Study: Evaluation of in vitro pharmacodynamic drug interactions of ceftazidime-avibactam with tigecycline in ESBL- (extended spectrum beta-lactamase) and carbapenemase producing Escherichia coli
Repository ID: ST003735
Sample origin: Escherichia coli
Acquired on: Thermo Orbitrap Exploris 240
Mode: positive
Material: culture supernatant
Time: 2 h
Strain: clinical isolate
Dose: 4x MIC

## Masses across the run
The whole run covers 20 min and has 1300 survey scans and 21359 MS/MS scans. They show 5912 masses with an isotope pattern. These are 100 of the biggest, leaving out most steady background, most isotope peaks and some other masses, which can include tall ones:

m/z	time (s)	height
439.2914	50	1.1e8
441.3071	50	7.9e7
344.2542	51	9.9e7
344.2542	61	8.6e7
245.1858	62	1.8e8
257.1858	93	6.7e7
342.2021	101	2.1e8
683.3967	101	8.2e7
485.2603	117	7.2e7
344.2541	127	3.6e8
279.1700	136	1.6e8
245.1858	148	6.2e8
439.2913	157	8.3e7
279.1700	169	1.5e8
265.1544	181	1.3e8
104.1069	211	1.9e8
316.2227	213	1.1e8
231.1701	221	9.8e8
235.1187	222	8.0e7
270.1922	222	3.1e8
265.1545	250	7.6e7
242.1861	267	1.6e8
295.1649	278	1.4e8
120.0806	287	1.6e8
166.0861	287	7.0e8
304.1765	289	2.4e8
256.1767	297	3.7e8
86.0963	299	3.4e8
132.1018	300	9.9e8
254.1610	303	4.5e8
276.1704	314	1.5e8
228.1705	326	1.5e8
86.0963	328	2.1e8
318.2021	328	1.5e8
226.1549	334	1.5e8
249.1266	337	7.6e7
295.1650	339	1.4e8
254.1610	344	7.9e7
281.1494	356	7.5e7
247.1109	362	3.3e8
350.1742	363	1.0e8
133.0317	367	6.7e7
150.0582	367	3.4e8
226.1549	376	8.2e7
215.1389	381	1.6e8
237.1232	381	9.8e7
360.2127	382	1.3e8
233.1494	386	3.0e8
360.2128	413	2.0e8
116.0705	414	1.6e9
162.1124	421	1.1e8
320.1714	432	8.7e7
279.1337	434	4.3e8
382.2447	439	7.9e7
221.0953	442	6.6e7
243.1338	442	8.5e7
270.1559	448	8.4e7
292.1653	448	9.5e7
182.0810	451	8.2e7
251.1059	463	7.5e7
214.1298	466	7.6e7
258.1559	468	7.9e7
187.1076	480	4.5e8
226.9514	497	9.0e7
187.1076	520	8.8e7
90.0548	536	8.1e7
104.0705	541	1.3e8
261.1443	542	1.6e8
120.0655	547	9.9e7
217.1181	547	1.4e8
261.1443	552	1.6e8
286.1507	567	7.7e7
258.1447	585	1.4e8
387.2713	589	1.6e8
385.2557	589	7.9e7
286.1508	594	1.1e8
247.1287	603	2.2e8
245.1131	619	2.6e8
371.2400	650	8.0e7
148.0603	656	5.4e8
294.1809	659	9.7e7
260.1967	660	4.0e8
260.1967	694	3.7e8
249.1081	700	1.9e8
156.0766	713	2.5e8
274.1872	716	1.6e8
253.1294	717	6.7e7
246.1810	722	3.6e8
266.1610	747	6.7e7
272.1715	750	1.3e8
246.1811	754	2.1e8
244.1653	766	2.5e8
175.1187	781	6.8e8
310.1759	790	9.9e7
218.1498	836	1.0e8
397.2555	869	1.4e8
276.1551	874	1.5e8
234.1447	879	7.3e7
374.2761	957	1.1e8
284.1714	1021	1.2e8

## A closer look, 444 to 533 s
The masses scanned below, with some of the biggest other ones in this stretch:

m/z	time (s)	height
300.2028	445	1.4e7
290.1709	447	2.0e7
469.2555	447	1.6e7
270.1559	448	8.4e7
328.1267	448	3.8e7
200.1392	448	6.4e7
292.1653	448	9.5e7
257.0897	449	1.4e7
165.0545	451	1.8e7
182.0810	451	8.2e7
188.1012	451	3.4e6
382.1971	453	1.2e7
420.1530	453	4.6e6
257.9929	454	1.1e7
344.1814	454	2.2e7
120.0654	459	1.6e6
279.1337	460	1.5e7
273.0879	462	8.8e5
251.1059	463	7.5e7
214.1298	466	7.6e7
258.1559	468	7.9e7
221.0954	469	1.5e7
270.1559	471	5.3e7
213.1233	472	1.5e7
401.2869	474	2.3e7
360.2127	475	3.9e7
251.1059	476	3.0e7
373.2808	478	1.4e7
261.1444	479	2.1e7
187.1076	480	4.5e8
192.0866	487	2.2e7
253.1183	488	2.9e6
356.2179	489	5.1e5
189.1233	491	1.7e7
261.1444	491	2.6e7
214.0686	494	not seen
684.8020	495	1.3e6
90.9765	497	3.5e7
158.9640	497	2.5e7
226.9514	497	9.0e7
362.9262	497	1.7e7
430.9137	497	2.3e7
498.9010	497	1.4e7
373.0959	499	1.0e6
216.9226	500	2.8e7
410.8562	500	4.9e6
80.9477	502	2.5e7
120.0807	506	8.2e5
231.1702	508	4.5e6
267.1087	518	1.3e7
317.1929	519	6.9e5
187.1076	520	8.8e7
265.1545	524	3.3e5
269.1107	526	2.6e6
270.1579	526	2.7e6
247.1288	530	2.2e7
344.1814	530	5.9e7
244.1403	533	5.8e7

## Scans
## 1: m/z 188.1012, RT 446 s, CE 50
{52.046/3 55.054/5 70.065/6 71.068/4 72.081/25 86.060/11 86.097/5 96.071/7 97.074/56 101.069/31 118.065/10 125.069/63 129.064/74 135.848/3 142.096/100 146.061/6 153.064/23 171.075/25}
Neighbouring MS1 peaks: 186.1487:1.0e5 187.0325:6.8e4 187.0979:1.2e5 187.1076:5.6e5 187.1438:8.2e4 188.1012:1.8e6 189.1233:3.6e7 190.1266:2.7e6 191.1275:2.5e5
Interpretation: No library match. No formula scored well. Precursor loses NH3 to 171.075, H2O + NH3 to 153.064, CH2O2 to 142.096. Small ions: 86.097 C5H12N+, 86.060 C4H8NO+, 72.081 C4H10N+, 70.065 C4H8N+.

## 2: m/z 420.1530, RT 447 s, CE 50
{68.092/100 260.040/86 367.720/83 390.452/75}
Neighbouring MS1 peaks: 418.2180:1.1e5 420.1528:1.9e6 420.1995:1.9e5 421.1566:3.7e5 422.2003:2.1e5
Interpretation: The ion is C18H27KN3O6+. Another ion of the same compound would help confirm this. Some main peaks are unassigned, so the spectrum may be mixed.

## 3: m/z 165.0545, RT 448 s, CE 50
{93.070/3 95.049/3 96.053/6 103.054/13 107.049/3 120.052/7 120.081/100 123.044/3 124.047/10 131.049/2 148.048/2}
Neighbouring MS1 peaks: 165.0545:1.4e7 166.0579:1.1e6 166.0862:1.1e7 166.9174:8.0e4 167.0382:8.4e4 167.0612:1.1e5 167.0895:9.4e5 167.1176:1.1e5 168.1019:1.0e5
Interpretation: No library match. No formula scored well. Small ions: 103.054 C8H7+.

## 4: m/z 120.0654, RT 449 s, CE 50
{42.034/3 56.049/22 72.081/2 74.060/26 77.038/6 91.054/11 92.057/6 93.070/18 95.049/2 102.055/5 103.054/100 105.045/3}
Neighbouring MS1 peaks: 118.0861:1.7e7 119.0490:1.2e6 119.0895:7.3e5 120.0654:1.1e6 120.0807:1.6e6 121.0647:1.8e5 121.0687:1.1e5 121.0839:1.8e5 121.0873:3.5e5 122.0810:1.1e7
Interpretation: The ion is C4H10NO3+. The spectrum may be mixed.

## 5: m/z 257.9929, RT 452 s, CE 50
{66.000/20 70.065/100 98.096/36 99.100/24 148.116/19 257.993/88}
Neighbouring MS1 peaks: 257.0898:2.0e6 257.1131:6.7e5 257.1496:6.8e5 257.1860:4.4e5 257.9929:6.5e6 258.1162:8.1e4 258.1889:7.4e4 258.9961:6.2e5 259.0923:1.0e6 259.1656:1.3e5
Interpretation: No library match. No formula scored well.

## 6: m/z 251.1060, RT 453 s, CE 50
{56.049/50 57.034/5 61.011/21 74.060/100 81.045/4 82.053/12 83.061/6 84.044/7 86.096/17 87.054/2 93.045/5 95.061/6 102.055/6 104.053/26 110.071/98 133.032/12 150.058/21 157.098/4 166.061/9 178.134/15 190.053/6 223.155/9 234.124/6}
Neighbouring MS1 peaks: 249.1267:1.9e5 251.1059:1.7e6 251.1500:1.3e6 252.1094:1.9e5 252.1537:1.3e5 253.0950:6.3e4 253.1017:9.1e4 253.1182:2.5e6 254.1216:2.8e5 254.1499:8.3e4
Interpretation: [M+H]+ of C9H18N2O4S; probably Thr-Met, CSCCC(NC(=O)C(N)C(C)O)C(=O)O or a near isomer. Class: Carboxylic acids and derivatives.
Peak assignments: 56.049 C3H6N+; 57.034 C3H5O+; 61.011 C2H5S+; 74.060 C3H8NO+; 83.061 C4H7N2+; 84.044 C4H6NO+; 86.096 C5H12N+; 93.045 C5H5N2+; 95.061 C5H7N2+; 102.055 C4H8NO2+; 104.053 C4H10NS+; 133.032 C5H9O2S+; 150.058 C5H12NO2S+; 157.098 C7H13N2O2+; 190.053 C7H12NO3S+

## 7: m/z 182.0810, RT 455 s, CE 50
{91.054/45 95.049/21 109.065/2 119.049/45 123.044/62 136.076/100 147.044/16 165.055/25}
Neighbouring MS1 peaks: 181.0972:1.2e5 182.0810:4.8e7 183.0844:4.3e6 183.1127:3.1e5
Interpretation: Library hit: Tyrosine; C9H11NO3; [M+H]+; c1(CC(N)C(=O)O)ccc(O)cc1. No standard was run, so an isomer is possible. (Carboxylic acids and derivatives).
Peak assignments: 91.054 C7H7+; 95.049 C6H7O+; 109.065 C7H9O+; 119.049 C8H7O+; 123.044 C7H7O2+; 136.076 C8H10NO+; 147.044 C9H7O2+; 165.055 C9H9O3+

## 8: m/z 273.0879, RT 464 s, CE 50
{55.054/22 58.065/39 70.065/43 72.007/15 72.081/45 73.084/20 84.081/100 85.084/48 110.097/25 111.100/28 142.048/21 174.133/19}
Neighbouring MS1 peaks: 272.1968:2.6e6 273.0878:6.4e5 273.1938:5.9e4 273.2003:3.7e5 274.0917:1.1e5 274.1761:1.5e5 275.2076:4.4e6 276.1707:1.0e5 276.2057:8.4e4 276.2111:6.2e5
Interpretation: Comes out with scan 6, and together they fit one molecule, C9H18N2O4S, as [M+H]+ there and [M+Na]+ here. [M+Na]+ of C9H18N2O4S; probably Thr-Met, CSCCC(NC(=O)C(N)C(C)O)C(=O)O or a near isomer. Another ion of the same compound would help confirm this.
Peak assignments: 55.054 C4H7+; 58.065 C3H8N+; 70.065 C4H8N+; 72.007 C2H2NO2+; 72.081 C4H10N+; 84.081 C5H10N+; 110.097 C7H12N+; 142.048 C4H9NNaO3+

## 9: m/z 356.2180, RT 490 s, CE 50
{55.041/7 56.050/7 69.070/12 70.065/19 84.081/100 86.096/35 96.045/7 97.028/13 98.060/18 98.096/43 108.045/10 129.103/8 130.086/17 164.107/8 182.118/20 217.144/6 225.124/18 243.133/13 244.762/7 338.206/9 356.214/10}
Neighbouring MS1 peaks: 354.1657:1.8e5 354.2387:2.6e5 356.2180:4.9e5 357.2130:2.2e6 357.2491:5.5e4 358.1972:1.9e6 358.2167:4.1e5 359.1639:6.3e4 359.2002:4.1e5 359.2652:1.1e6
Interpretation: Likely formula C17H29N3O5 ([M+H]+, ion C17H30N3O5+).
Peak assignments: 56.050 C3H6N+; 69.070 C5H9+; 70.065 C4H8N+; 84.081 C5H10N+; 86.096 C5H12N+; 96.045 C5H6NO+; 97.028 C5H5O2+; 98.060 C5H8NO+; 98.096 C6H12N+; 108.045 C6H6NO+; 129.103 C6H13N2O+; 130.086 C6H12NO2+; 164.107 C10H14NO+; 182.118 C10H16NO2+; 217.144 C11H21O4+; 225.124 C11H17N2O3+; 243.133 C11H19N2O4+; 338.206 C17H28N3O4+; 356.214 precursor

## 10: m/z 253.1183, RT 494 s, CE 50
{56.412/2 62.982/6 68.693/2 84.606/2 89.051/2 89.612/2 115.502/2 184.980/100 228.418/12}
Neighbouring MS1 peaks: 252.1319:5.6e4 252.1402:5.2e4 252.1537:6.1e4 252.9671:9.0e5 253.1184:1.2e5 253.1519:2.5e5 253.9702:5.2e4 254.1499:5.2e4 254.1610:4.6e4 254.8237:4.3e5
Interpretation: The ion is C12H17N2O4+. A better scan would help confirm this. Some main peaks are unassigned, so the spectrum may be mixed. The spectrum may be mixed.

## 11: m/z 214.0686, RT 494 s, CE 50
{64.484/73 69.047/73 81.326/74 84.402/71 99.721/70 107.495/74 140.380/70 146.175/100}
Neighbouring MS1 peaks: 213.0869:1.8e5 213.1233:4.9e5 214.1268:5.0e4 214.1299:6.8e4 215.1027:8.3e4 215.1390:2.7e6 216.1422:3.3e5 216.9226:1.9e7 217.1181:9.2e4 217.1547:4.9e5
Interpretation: The ion is C7H13NNaO5+. Another ion of the same compound would help confirm this. Some main peaks are unassigned, so the spectrum may be mixed.

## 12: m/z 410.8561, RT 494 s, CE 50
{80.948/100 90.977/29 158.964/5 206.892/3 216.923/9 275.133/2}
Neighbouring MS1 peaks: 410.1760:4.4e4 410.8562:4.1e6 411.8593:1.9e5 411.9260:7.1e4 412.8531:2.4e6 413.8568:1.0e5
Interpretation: Likely inorganic or metal-containing ion.

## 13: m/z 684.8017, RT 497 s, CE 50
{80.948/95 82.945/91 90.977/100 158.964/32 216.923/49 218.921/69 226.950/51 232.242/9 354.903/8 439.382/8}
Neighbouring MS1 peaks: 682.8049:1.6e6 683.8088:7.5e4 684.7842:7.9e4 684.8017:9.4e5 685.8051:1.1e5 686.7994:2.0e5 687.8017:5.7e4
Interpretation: Likely inorganic or metal-containing ion.

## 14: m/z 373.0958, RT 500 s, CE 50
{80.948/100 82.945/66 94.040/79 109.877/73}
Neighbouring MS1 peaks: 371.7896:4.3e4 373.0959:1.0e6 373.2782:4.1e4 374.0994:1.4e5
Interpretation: Best ion formula, uncertain: C13H23N2NaO5PS+. Another ion of the same compound would help confirm this. Some main peaks are unassigned, so the spectrum may be mixed.

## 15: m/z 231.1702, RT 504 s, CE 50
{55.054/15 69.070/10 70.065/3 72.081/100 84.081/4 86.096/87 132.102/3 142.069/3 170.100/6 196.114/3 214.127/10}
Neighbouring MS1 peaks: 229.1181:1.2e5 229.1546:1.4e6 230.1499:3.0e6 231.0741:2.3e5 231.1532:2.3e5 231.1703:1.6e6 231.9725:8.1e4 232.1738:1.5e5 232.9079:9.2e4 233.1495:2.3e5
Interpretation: C11H22N2O3, [M+H]+: ValylIsoleucine or an isomer (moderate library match). CCC(C)C(NC(=O)C(N)C(C)C)C(=O)O.
Peak assignments: 55.054 C4H7+; 70.065 C4H8N+; 72.081 C4H10N+; 84.081 C5H10N+; 86.096 C5H12N+; 132.102 C6H14NO2+

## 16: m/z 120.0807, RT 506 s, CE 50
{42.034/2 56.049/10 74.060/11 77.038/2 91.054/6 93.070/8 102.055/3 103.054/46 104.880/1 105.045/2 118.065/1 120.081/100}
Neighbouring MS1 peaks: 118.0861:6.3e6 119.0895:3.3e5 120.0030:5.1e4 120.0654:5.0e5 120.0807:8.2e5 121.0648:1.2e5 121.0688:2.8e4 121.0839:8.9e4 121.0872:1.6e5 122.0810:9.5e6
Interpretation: The ion is C8H10N+. Possibly formed in the source.
Peak assignments: 56.049 C3H6N+; 77.038 C6H5+; 91.054 C7H7+; 93.070 C7H9+; 103.054 C8H7+; 120.081 precursor

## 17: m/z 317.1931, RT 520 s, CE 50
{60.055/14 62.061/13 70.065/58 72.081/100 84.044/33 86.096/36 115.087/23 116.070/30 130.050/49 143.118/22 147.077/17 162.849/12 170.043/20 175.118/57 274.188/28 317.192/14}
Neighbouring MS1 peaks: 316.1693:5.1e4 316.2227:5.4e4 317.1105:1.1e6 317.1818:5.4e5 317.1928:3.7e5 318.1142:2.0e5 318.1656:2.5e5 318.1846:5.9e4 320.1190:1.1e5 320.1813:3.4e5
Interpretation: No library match. No formula scored well. Small ions: 143.118 C7H15N2O+, 116.070 C5H10NO2+, 115.087 C5H11N2O+, 86.096 C5H12N+, 84.044 C4H6NO+, 72.081 C4H10N+, 70.065 C4H8N+. Often a marker: 86.096 (leucine or isoleucine immonium), 84.044 (glutamate or glutamine fragment), 70.065 (proline immonium); isomers are possible. The spectrum may be mixed.

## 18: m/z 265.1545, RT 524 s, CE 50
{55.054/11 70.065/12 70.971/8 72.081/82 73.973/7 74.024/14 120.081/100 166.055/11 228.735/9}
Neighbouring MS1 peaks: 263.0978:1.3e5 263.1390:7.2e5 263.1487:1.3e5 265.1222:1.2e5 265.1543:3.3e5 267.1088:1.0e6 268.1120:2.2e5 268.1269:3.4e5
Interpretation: [M+H]+ of C14H20N2O3; probably Valylphenylalanine, CC(C)C(N)C(=O)NC(Cc1ccccc1)C(=O)O or a near isomer. Class: Carboxylic acids and derivatives.
Ranked candidates for C14H20N2O3 [M+H]+: Valylphenylalanine, CC(C)C(N)C(=O)NC(Cc1ccccc1)C(=O)O 0.36; none of these 0.64
Peak assignments: 55.054 C4H7+; 70.065 C4H8N+; 72.081 C4H10N+; 74.024 C2H4NO2+; 120.081 C8H10N+

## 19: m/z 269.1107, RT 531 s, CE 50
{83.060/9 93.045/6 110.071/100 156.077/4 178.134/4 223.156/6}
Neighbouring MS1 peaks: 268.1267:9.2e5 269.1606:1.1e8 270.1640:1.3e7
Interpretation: The ion is C10H18N2NaO5+. Another ion of the same compound would help confirm this. The spectrum may be mixed.

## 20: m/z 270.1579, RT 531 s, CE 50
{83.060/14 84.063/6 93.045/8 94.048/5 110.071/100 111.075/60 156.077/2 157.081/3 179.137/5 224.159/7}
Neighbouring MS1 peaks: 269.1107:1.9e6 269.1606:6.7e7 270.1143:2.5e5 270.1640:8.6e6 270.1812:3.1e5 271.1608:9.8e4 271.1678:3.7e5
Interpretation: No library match. No formula scored well. Small ions: 110.071 C5H8N3+, 93.045 C5H5N2+, 83.060 C4H7N2+. Often a marker: 110.071 (histidine immonium); isomers are possible. The spectrum may be mixed.

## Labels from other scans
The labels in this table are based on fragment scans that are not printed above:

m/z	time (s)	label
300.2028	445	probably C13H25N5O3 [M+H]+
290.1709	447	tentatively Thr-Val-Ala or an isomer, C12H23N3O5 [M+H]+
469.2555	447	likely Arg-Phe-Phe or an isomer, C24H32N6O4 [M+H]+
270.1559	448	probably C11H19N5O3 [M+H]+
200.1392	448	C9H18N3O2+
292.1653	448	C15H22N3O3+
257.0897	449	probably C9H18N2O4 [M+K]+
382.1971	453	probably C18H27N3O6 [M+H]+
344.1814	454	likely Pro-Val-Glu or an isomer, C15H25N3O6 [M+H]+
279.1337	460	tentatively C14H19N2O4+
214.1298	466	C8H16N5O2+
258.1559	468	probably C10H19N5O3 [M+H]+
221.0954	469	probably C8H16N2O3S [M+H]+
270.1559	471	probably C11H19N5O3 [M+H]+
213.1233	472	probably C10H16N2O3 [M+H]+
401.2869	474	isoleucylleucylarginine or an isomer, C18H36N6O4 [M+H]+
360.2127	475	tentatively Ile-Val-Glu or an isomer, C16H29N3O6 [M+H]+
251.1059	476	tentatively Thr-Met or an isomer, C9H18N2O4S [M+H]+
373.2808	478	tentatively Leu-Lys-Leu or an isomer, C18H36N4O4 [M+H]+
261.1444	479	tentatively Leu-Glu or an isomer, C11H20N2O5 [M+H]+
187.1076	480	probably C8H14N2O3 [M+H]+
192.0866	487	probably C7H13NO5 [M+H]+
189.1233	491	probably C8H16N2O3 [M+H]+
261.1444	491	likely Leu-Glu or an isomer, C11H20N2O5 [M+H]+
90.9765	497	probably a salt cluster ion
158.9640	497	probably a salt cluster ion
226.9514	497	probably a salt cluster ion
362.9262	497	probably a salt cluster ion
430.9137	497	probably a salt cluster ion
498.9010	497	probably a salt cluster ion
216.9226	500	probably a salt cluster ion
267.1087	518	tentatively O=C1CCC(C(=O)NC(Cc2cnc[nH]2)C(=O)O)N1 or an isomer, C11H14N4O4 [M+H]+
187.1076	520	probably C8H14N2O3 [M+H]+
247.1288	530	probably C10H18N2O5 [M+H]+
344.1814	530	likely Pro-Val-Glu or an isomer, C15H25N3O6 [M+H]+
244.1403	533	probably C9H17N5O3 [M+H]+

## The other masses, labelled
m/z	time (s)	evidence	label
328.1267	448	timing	probably [M+K]+ of the molecule that gives 290.1709 (tentatively Thr-Val-Ala or an isomer)
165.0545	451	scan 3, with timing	probably [M+H-NH3]+ of the molecule that gives 182.0810 (putatively Tyrosine)
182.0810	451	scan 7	putatively Tyrosine, C9H11NO3 [M+H]+
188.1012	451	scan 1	unlabelled
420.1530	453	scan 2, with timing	probably [M+K]+ of the molecule that gives 382.1971 (C18H27N3O6)
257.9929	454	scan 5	unlabelled
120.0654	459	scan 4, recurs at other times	probably C4H10NO3+ (the spectrum may be mixed) (perhaps background, or a peak's tail)
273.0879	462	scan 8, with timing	probably [M+Na]+ of the molecule that gives 251.1059 (likely Thr-Met or an isomer)
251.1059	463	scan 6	likely Thr-Met or an isomer, C9H18N2O4S [M+H]+
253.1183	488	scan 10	probably C12H17N2O4+ (the spectrum may be mixed)
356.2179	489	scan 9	probably C17H29N3O5 [M+H]+
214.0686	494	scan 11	probably C7H13NNaO5+ (the spectrum may be mixed) (not in the survey scan, so doubtful)
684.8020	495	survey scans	probably an isotope peak of 682.8052
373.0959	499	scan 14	tentatively C13H23N2NaO5PS+ (the spectrum may be mixed)
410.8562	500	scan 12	probably an inorganic or metal-containing ion
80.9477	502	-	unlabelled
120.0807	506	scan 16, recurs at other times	C8H10N+ (perhaps background, or a peak's tail)
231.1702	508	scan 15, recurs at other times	tentatively ValylIsoleucine or an isomer, C11H22N2O3 [M+H]+ (perhaps background, or a peak's tail)
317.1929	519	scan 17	unlabelled
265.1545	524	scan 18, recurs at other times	likely Valylphenylalanine or an isomer, C14H20N2O3 [M+H]+ (perhaps background, or a peak's tail)
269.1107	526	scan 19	probably C10H18N2NaO5+ (the spectrum may be mixed)
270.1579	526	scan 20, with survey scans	probably an isotope peak of 269.1606

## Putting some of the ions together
- At 447 s, 2 masses probably come from one molecule, tentatively Thr-Val-Ala or an isomer (C12H23N3O5): 290.1709 [M+H]+ and 328.1267 [M+K]+.
- At 451 s, 2 masses probably come from one molecule, putatively Tyrosine (C9H11NO3): 182.0810 [M+H]+ and 165.0545 [M+H-NH3]+.
- At 453 s, 2 masses probably come from one molecule, C18H27N3O6: 382.1971 [M+H]+ and 420.1530 [M+K]+.
- At 463 s, 2 masses probably come from one molecule, likely Thr-Met or an isomer (C9H18N2O4S): 251.1059 [M+H]+ and 273.0879 [M+Na]+.